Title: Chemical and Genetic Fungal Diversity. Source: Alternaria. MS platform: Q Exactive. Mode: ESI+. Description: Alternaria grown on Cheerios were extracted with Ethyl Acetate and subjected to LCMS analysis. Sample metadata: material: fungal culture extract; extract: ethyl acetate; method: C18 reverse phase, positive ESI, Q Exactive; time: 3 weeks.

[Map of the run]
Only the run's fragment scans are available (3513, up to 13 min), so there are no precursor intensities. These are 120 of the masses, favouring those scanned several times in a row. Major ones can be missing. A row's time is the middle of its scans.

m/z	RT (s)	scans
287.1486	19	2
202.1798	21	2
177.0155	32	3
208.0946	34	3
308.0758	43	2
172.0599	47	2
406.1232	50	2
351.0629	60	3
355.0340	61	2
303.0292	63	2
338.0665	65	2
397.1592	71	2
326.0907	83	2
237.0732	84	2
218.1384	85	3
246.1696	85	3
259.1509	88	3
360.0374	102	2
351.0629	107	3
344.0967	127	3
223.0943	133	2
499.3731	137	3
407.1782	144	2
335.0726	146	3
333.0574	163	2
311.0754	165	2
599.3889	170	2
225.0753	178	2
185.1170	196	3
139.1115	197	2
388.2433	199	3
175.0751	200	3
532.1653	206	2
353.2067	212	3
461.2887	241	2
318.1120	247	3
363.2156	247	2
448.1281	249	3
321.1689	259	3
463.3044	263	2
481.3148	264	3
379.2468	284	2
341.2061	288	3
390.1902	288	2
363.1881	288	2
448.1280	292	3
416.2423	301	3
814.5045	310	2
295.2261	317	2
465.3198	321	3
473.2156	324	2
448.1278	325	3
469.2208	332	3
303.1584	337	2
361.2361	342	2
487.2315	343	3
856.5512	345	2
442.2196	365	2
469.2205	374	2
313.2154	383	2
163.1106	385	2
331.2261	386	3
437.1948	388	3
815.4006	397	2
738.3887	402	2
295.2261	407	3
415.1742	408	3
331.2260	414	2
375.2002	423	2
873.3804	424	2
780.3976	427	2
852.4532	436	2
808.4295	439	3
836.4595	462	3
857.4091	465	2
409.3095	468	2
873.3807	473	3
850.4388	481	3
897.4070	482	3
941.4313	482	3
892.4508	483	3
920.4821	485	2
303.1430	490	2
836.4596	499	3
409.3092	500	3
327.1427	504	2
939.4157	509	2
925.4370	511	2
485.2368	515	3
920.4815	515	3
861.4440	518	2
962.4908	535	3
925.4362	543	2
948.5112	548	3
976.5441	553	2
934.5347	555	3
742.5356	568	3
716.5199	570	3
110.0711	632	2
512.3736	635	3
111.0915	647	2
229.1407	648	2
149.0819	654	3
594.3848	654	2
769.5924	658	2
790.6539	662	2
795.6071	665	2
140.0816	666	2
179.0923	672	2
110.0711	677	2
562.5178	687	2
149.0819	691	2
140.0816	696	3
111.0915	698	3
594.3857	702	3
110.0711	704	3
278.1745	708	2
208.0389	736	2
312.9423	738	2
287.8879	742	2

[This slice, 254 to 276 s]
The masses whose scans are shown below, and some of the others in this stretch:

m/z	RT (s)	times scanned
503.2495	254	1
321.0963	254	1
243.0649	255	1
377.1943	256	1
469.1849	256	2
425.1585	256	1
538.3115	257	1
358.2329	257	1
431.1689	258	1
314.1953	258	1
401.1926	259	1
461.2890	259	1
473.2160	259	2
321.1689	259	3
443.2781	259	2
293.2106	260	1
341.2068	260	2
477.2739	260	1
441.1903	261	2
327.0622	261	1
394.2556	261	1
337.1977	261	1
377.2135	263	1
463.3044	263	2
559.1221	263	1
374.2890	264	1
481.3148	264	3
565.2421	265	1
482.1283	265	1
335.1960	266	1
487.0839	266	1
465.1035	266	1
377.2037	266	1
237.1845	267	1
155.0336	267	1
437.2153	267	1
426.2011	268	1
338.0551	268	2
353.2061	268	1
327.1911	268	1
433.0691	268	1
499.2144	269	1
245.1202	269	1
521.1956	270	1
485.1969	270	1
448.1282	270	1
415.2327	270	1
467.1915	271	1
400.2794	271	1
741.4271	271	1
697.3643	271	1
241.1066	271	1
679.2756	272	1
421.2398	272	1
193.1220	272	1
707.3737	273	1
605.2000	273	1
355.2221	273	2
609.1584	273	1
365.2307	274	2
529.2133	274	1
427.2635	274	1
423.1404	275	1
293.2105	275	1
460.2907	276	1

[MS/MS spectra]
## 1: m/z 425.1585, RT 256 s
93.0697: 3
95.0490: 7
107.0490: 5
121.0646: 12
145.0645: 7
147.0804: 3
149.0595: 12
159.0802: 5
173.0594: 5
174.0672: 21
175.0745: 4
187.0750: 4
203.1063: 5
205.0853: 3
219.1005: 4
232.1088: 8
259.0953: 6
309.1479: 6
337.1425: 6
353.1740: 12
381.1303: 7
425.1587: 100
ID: The ion is C24H25O7+.
Fragment ions:
93.0697 C7H9+
95.0490 C6H7O+
107.0490 C7H7O+
121.0646 C8H9O+
145.0645 C10H9O+
147.0804 C10H11O+
149.0595 C9H9O2+
159.0802 C11H11O+
173.0594 C11H9O2+
174.0672 C11H10O2+•
175.0745 C11H11O2+
187.0750 C12H11O2+
203.1063 C13H15O2+
205.0853 C12H13O3+
219.1005 C13H15O3+
232.1088 C14H16O3+•
259.0953 C15H15O4+ (loss of C9H10O3)
309.1479 C20H21O3+ (loss of C4H4O4)
337.1425 C21H21O4+ (loss of C3H4O3)
353.1740 C22H25O4+ (loss of C2O3)
425.1587 C24H25O7+ (precursor)

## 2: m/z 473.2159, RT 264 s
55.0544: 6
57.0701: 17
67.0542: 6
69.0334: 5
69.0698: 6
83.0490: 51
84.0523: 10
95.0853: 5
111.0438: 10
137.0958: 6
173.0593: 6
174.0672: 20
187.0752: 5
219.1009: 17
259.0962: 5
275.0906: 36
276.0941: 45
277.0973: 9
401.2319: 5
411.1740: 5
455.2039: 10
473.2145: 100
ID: Best ion formula, uncertain: C26H33O8+. This scan alone may not settle the call.
Fragment ions:
55.0544 C4H7+
57.0701 C4H9+
67.0542 C5H7+
69.0334 C4H5O+
69.0698 C5H9+
83.0490 C5H7O+
95.0853 C7H11+
111.0438 C6H7O2+
137.0958 C9H13O+
173.0593 C11H9O2+
174.0672 C11H10O2+•
187.0752 C12H11O2+
219.1009 C13H15O3+
259.0962 C15H15O4+
275.0906 C15H15O5+ (loss of C11H18O3)
401.2319 C24H33O5+ (loss of C2O3)
455.2039 C26H31O7+ (loss of H2O)
473.2145 C26H33O8+ (precursor)

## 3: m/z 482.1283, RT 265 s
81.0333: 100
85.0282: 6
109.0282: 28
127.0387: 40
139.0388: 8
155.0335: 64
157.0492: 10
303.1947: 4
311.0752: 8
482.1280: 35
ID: Best ion formula, uncertain: C21H24NO12+.
Possible structures for C21H20O12 [M+NH4]+ (probability):
O=C(OC1CC(O)(C(=O)O)CC(OC(=O)c2ccc(O)c(O)c2)C1O)c1ccc(O)c(O)c1, p=0.10
O=C(OC1CC(O)(C(=O)O)CC(O)C1OC(=O)c1ccc(O)c(O)c1)c1ccc(O)c(O)c1, p=0.06
something else, p=0.84
Fragment ions:
81.0333 C5H5O+
85.0282 C4H5O2+
109.0282 C6H5O2+
127.0387 C6H7O3+
139.0388 C7H7O3+
155.0335 C7H7O4+
157.0492 C7H9O4+
311.0752 C14H15O8+ (loss of C7H9NO4)
482.1280 C21H24NO12+ (precursor)

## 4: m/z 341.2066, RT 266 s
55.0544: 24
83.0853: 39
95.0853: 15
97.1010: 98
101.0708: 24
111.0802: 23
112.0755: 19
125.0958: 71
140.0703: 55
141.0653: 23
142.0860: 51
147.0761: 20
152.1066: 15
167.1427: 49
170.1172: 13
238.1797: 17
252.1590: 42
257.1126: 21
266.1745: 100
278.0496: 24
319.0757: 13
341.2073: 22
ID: Best ion formula, uncertain: C20H30NaO3+. This spectrum alone may not be enough to confirm it. Much of the strong signal is not assigned to this ion.

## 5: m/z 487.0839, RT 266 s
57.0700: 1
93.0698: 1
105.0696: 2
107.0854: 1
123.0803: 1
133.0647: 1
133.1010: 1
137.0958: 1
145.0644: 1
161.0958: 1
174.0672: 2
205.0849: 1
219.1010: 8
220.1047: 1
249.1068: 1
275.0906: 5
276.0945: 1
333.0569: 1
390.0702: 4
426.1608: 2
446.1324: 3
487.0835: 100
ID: Best ion formula, uncertain: C21H20NaO12+.
Fragment ions:
57.0700 C4H9+
93.0698 C7H9+
105.0696 C8H9+
107.0854 C8H11+
123.0803 C8H11O+
133.0647 C9H9O+
133.1010 C10H13+
137.0958 C9H13O+
145.0644 C10H9O+
161.0958 C11H13O+
174.0672 C11H10O2+•
205.0849 C12H13O3+
219.1010 C13H15O3+
275.0906 C15H15O5+
333.0569 C14H14NaO8+ (loss of C7H6O4)
487.0835 C21H20NaO12+ (precursor)

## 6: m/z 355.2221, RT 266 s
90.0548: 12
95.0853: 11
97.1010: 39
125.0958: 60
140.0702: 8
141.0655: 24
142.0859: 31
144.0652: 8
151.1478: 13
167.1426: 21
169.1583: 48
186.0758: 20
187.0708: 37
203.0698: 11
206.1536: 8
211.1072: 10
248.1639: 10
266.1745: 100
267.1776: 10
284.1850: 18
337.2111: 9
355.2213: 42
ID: Best ion formula, uncertain: C18H31N2O5+. This scan alone may not settle the call.
Fragment ions:
90.0548 C3H8NO2+
95.0853 C7H11+
97.1010 C7H13+
125.0958 C8H13O+
140.0702 C7H10NO2+
141.0655 C6H9N2O2+
142.0859 C7H12NO2+
144.0652 C6H10NO3+
151.1478 C11H19+
167.1426 C11H19O+ (loss of C7H12N2O4)
169.1583 C11H21O+ (loss of C7H10N2O4)
186.0758 C8H12NO4+ (loss of C10H19NO)
187.0708 C7H11N2O4+ (loss of C11H20O)
206.1536 C13H20NO+ (loss of C5H11NO4)
211.1072 C10H15N2O3+ (loss of C8H16O2)
248.1639 C15H22NO2+ (loss of C3H9NO3)
266.1745 C15H24NO3+ (loss of C3H7NO2)
284.1850 C15H26NO4+ (loss of C3H5NO)
337.2111 C18H29N2O4+ (loss of H2O)
355.2213 C18H31N2O5+ (precursor)

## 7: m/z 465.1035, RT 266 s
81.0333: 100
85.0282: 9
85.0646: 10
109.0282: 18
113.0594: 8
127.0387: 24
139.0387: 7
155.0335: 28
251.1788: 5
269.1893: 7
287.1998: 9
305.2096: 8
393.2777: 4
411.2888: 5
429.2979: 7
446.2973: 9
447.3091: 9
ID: Best ion formula, uncertain: C21H21O12+.
Fragment ions:
81.0333 C5H5O+
85.0282 C4H5O2+
85.0646 C5H9O+
109.0282 C6H5O2+
113.0594 C6H9O2+
127.0387 C6H7O3+
139.0387 C7H7O3+
155.0335 C7H7O4+

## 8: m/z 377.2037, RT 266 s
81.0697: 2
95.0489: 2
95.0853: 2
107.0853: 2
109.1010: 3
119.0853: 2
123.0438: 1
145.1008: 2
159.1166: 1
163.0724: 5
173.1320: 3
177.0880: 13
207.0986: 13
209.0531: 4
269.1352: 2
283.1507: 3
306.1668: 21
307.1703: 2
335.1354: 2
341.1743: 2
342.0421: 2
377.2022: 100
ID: Fragments with one fitting formula: 173.1320 C13H17+, 159.1166 C12H15+, 145.1008 C11H13+, 123.0438 C7H7O2+, 119.0853 C9H11+, 109.1010 C8H13+, 107.0853 C8H11+, 95.0853 C7H11+, 95.0489 C6H7O+, 81.0697 C6H9+. No formula scored well. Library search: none.

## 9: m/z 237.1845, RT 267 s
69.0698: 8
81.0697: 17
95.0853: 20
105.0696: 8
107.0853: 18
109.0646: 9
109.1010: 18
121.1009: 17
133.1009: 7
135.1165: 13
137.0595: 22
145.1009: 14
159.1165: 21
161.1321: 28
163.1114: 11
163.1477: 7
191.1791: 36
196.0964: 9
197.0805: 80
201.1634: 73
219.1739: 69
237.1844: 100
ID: The ion is C15H25O2+.
Fragment ions:
69.0698 C5H9+ (loss of C10H16O2)
81.0697 C6H9+ (loss of C9H16O2)
95.0853 C7H11+ (loss of C8H14O2)
105.0696 C8H9+ (loss of C7H16O2)
107.0853 C8H11+ (loss of C7H14O2)
109.0646 C7H9O+ (loss of C8H16O)
109.1010 C8H13+ (loss of C7H12O2)
121.1009 C9H13+ (loss of C6H12O2)
133.1009 C10H13+ (loss of C5H12O2)
135.1165 C10H15+ (loss of C5H10O2)
137.0595 C8H9O2+ (loss of C7H16)
159.1165 C12H15+
161.1321 C12H17+ (loss of C3H8O2)
163.1114 C11H15O+ (loss of C4H10O)
163.1477 C12H19+ (loss of C3H6O2)
191.1791 C14H23+ (loss of CH2O2)
201.1634 C15H21+ (loss of 2 H2O)
219.1739 C15H23O+ (loss of H2O)
237.1844 C15H25O2+ (precursor)

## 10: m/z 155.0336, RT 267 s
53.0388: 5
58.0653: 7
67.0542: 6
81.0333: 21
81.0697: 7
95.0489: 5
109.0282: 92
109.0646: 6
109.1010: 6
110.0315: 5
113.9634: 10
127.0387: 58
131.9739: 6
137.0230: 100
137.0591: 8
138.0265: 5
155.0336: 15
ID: Ion C7H7O4+, likely [M+H]+ of C7H6O4; structure open.
Fragment ions:
53.0388 C4H5+ (loss of C3H2O4)
67.0542 C5H7+ (loss of C2O4)
81.0333 C5H5O+ (loss of C2H2O3)
109.0282 C6H5O2+ (loss of CH2O2)
127.0387 C6H7O3+ (loss of CO)
137.0230 C7H5O3+ (loss of H2O)
155.0336 C7H7O4+ (precursor)

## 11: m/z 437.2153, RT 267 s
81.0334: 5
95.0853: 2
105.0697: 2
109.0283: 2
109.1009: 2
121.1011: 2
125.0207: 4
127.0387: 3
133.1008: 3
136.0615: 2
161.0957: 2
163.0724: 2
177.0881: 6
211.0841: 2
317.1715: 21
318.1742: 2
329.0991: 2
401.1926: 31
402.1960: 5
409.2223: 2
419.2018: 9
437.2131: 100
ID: [M+Na]+ of C22H30N4O4; probably Tentoxin, CC(C)CC1NC(=O)C(C)N(C)C(=O)CNC(=O)C(=Cc2ccccc2)N(C)C1=O or a near isomer. This scan alone may not settle the call.
Fragment ions:
81.0334 C5H5O+
95.0853 C7H11+
105.0697 C8H9+
109.0283 C6H5O2+
109.1009 C8H13+
121.1011 C9H13+
125.0207 C4H6NaO3+
127.0387 C6H7O3+
133.1008 C10H13+
161.0957 C11H13O+
163.0724 C8H12NaO2+
177.0881 C9H14NaO2+
211.0841 C11H12N2NaO+
317.1715 C17H26NaO4+ (loss of C5H4N4)
437.2131 C22H30N4NaO4+ (precursor)

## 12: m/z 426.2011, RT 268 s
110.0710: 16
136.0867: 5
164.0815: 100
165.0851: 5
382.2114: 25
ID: Mass differences fit CO2 to 382.2114. Candidate ion formulas, none certain: C23H28N3O5+ 0.68. The first would be C23H27N3O5 as [M+H]+. If C23H28N3O5+: fragments: 382.2114 C22H28N3O3+, 164.0815 C8H10N3O+, 136.0867 C7H10N3+, 110.0710 C5H8N3+. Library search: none.

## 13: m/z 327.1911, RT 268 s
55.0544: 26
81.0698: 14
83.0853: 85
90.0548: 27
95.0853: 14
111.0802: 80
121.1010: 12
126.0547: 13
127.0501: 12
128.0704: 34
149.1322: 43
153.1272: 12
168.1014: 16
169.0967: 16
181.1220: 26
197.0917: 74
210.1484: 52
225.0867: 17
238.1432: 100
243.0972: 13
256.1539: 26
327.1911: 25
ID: Formula C16H26N2O5 ([M+H]+), rings plus double bonds: 5. No structure assigned.
Fragment ions:
55.0544 C4H7+
81.0698 C6H9+
83.0853 C6H11+
90.0548 C3H8NO2+
95.0853 C7H11+
111.0802 C7H11O+
121.1010 C9H13+
126.0547 C6H8NO2+
127.0501 C5H7N2O2+
128.0704 C6H10NO2+ (loss of C10H17NO3)
149.1322 C11H17+ (loss of C5H10N2O5)
153.1272 C10H17O+ (loss of C6H10N2O4)
168.1014 C9H14NO2+ (loss of C7H13NO3)
169.0967 C8H13N2O2+ (loss of C8H14O3)
181.1220 C11H17O2+ (loss of C5H10N2O3)
197.0917 C9H13N2O3+ (loss of C7H14O2)
210.1484 C12H20NO2+ (loss of C4H7NO3)
225.0867 C10H13N2O4+ (loss of C6H14O)
238.1432 C13H20NO3+ (loss of C3H7NO2)
243.0972 C10H15N2O5+ (loss of C6H12)
256.1539 C13H22NO4+ (loss of C3H5NO)
327.1911 C16H27N2O5+ (precursor)

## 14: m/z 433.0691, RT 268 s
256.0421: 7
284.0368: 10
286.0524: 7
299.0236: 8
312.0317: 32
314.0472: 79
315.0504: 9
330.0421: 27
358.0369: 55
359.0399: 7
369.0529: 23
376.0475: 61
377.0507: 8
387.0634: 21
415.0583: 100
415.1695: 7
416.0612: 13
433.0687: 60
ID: Probably not a sample metabolite as such: iron adduct ion, FeC18H21N2O7+.

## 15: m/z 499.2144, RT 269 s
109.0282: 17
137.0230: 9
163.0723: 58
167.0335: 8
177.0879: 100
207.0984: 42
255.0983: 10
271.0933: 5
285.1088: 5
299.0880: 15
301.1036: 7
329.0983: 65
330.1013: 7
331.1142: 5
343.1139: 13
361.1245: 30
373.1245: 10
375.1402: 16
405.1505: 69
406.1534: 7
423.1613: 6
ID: Ion C22H36NaO11+, likely [M+Na]+ of C22H36O11; structure open. This ion alone may not settle the call.
Fragment ions:
109.0282 C6H5O2+
137.0230 C7H5O3+
163.0723 C8H12NaO2+
167.0335 C8H7O4+
177.0879 C9H14NaO2+
207.0984 C10H16NaO3+
423.1613 C19H28NaO9+ (loss of C3H8O2)

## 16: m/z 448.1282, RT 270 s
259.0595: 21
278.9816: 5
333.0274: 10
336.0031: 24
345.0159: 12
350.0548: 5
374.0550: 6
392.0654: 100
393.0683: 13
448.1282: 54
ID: Mass differences fit C4H8 to 392.0654. Candidate ion formulas, none certain: C18H28NO8P2+ 0.19. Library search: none.

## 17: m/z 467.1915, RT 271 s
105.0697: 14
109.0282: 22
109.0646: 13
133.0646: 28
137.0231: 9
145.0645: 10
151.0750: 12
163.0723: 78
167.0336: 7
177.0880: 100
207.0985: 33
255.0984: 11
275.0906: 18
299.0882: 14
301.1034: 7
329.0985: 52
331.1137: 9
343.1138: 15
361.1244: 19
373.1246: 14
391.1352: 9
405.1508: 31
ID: Fragments with one fitting formula: 109.0646 C7H9O+, 109.0282 C6H5O2+, 105.0697 C8H9+. No formula scored well. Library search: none.

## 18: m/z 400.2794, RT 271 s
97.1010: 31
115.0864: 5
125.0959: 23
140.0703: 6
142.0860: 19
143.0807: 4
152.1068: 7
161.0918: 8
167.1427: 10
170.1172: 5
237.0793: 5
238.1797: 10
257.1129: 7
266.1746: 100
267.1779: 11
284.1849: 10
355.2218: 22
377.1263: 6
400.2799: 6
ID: Mass differences fit C2H7N to 355.2218. Fragments with one fitting formula: 170.1172 C9H16NO2+, 167.1427 C11H19O+, 161.0918 C6H13N2O3+, 152.1068 C9H14NO+, 142.0860 C7H12NO2+, 140.0703 C7H10NO2+, 125.0959 C8H13O+, 115.0864 C5H11N2O+, 97.1010 C7H13+. Candidate ion formulas, none certain: C20H38N3O5+ 0.43. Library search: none.

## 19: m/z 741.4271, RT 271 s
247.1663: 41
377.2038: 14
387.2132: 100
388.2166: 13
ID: Candidate ion formulas, none certain: C39H62N2NaO10+ 0.21. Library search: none.

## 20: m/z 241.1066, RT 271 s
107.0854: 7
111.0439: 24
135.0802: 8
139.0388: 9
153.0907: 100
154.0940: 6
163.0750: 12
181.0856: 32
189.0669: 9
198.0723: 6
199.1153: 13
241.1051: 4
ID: Ion C12H17O5+, likely [M+H]+ of C12H16O5; structure open.
Fragment ions:
107.0854 C8H11+ (loss of C4H6O5)
111.0439 C6H7O2+ (loss of C6H10O3)
135.0802 C9H11O+ (loss of C3H6O4)
139.0388 C7H7O3+ (loss of C5H10O2)
153.0907 C9H13O2+ (loss of C3H4O3)
163.0750 C10H11O2+ (loss of C2H6O3)
181.0856 C10H13O3+ (loss of C2H4O2)
241.1051 C12H17O5+ (precursor)

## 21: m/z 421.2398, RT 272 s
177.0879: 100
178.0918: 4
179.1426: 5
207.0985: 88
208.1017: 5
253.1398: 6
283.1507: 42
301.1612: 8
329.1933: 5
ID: [M+H]+ of C16H32N6O7, probably COCOCN(COC)c1nc(N(COC)COC)nc(N(COC)COC)n1. Class: Organonitrogen compounds.
Possible structures for C16H32N6O7 [M+H]+ (probability):
COCOCN(COC)c1nc(N(COC)COC)nc(N(COC)COC)n1, p=0.75
something else, p=0.25
Fragment ions:
177.0879 C7H9N6+
179.1426 C12H19O+
207.0985 C8H11N6O+
253.1398 C9H21N2O6+ (loss of C7H12N4O)
301.1612 C11H21N6O4+ (loss of C5H12O3)
329.1933 C13H25N6O4+ (loss of C3H8O3)

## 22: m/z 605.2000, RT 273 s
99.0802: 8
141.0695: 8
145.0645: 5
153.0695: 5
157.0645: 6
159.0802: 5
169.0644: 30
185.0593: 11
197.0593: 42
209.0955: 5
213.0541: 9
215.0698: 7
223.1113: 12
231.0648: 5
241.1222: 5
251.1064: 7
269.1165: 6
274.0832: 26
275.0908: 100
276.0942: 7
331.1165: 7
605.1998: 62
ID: Candidate ion formulas, none certain: C33H33O11+ 0.73. The first would be C33H32O11 as [M+H]+. If C33H33O11+: assigned product ions: 331.1165 C18H19O6+, 275.0908 C15H15O5+, 269.1165 C17H17O3+, 251.1064 C17H15O2+, 241.1222 C16H17O2+, 231.0648 C13H11O4+, 223.1113 C16H15O+, 215.0698 C13H11O3+, 213.0541 C13H9O3+, 209.0955 C15H13O+, 197.0593 C13H9O2+, 185.0593 C12H9O2+, 169.0644 C12H9O+, 159.0802 C11H11O+, 157.0645 C11H9O+, 153.0695 C12H9+, 145.0645 C10H9O+, 141.0695 C11H9+, 99.0802 C6H11O+. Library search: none.

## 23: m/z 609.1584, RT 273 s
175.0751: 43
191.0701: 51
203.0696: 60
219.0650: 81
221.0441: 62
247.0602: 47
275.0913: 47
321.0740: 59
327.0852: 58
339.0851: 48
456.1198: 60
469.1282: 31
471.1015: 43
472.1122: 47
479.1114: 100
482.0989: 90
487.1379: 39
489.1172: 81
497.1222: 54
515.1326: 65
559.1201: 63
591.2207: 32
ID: Best ion formula, uncertain: C31H29O13+.
Fragment ions:
175.0751 C11H11O2+
191.0701 C11H11O3+
203.0696 C12H11O3+
219.0650 C12H11O4+
221.0441 C11H9O5+
247.0602 C13H11O5+
275.0913 C15H15O5+
321.0740 C19H13O5+
327.0852 C18H15O6+
339.0851 C19H15O6+
456.1198 C27H20O7+•
469.1282 C28H21O7+ (loss of C3H8O6)
479.1114 C29H19O7+
482.0989 C28H18O8+•
487.1379 C28H23O8+ (loss of C3H6O5)
489.1172 C27H21O9+ (loss of C4H8O4)
497.1222 C29H21O8+
515.1326 C29H23O9+ (loss of C2H6O4)

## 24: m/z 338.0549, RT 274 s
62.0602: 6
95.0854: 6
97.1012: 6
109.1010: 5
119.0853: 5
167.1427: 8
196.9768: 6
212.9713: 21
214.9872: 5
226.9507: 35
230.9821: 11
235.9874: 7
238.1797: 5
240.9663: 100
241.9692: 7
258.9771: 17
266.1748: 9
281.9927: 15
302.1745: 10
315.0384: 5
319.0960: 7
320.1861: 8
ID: Reads as inorganic or metal-containing ion.

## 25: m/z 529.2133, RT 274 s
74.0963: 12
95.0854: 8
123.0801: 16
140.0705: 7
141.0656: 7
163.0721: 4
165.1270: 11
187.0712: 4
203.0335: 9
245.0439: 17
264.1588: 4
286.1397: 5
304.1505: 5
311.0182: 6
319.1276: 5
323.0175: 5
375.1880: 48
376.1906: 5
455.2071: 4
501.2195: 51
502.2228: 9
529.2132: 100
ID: Mass differences fit CO to 501.2195. Fragments with one fitting formula: 165.1270 C11H17O+, 141.0656 C6H9N2O2+, 140.0705 C7H10NO2+, 123.0801 C8H11O+, 95.0854 C7H11+, 74.0963 C4H12N+. Candidate ion formulas, none certain: C23H37N4O6S2+ 0.08. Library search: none.

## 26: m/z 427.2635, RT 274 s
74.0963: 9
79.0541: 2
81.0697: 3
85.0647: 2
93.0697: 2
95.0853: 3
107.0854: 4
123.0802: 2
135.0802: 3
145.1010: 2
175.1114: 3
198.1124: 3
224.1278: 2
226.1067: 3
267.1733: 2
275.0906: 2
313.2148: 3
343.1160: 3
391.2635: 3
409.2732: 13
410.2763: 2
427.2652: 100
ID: Fragments with one fitting formula: 145.1010 C11H13+, 135.0802 C9H11O+, 123.0802 C8H11O+, 107.0854 C8H11+, 95.0853 C7H11+, 93.0697 C7H9+, 85.0647 C5H9O+, 81.0697 C6H9+, 79.0541 C6H7+, 74.0963 C4H12N+. No formula scored well. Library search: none.

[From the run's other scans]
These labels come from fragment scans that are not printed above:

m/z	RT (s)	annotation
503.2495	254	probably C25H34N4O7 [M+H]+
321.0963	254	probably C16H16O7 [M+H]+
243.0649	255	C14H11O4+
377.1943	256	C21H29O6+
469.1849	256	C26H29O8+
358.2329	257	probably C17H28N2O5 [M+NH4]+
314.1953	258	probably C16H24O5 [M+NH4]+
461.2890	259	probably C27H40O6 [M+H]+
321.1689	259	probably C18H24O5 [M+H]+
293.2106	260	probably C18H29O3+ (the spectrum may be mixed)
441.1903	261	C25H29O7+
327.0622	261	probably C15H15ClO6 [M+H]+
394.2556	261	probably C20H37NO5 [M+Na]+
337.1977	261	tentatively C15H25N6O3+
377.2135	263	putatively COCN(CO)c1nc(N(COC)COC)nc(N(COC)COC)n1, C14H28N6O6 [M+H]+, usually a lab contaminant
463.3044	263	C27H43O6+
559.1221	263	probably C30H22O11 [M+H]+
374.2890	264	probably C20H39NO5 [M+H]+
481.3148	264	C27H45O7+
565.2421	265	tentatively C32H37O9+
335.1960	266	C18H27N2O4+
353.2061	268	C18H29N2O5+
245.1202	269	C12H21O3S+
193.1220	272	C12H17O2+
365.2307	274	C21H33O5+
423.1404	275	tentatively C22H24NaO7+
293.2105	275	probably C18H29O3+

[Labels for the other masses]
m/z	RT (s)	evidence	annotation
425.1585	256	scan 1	C24H25O7+
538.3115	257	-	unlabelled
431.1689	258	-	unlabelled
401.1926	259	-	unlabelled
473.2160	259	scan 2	tentatively C26H33O8+
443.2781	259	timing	probably [M+H-H2O]+ of the molecule that gives 461.2890 (C27H40O6)
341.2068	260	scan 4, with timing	tentatively C20H30NaO3+ (the spectrum may be mixed), though it may just be [M+H]+ of the molecule that gives 358.2329 (C17H28N2O5)
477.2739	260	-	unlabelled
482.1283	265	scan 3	tentatively C21H24NO12+
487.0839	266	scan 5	tentatively C21H20NaO12+
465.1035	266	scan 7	tentatively C21H21O12+
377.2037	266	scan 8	unlabelled
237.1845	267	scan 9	C15H25O2+
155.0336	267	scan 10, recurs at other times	probably C7H6O4 [M+H]+ (perhaps background, or a peak's tail)
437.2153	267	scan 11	likely Tentoxin or an isomer, C22H30N4O4 [M+Na]+
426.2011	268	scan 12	unlabelled
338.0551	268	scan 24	probably an inorganic or metal-containing ion
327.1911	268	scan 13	probably C16H26N2O5 [M+H]+
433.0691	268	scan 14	probably an iron adduct ion
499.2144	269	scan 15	probably C22H36O11 [M+Na]+
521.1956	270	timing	probably [M+2Na-H]+ of the molecule that gives 499.2144 (C22H36O11)
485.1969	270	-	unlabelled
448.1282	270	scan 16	unlabelled
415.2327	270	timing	probably [M+H]+ of the molecule that gives 437.2153 (likely Tentoxin or an isomer)
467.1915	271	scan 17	unlabelled
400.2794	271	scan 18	unlabelled
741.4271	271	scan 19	unlabelled
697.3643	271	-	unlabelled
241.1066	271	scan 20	probably C12H16O5 [M+H]+
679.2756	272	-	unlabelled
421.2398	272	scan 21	likely COCOCN(COC)c1nc(N(COC)COC)nc(N(COC)COC)n1, C16H32N6O7 [M+H]+, usually a lab contaminant
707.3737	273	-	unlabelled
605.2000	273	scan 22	unlabelled
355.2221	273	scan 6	tentatively C18H31N2O5+
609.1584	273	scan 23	tentatively C31H29O13+
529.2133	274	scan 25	unlabelled
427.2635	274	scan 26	unlabelled
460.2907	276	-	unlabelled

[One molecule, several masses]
- At 259 s, 2 masses probably come from one molecule, C27H40O6: 461.2890 [M+H]+ and 443.2781 [M+H-H2O]+.
- At 267 s, 2 masses probably come from one molecule, likely Tentoxin or an isomer (C22H30N4O4): 437.2153 [M+Na]+ and 415.2327 [M+H]+.
- At 269 s, 2 masses probably come from one molecule, C22H36O11: 499.2144 [M+Na]+ and 521.1956 [M+2Na-H]+.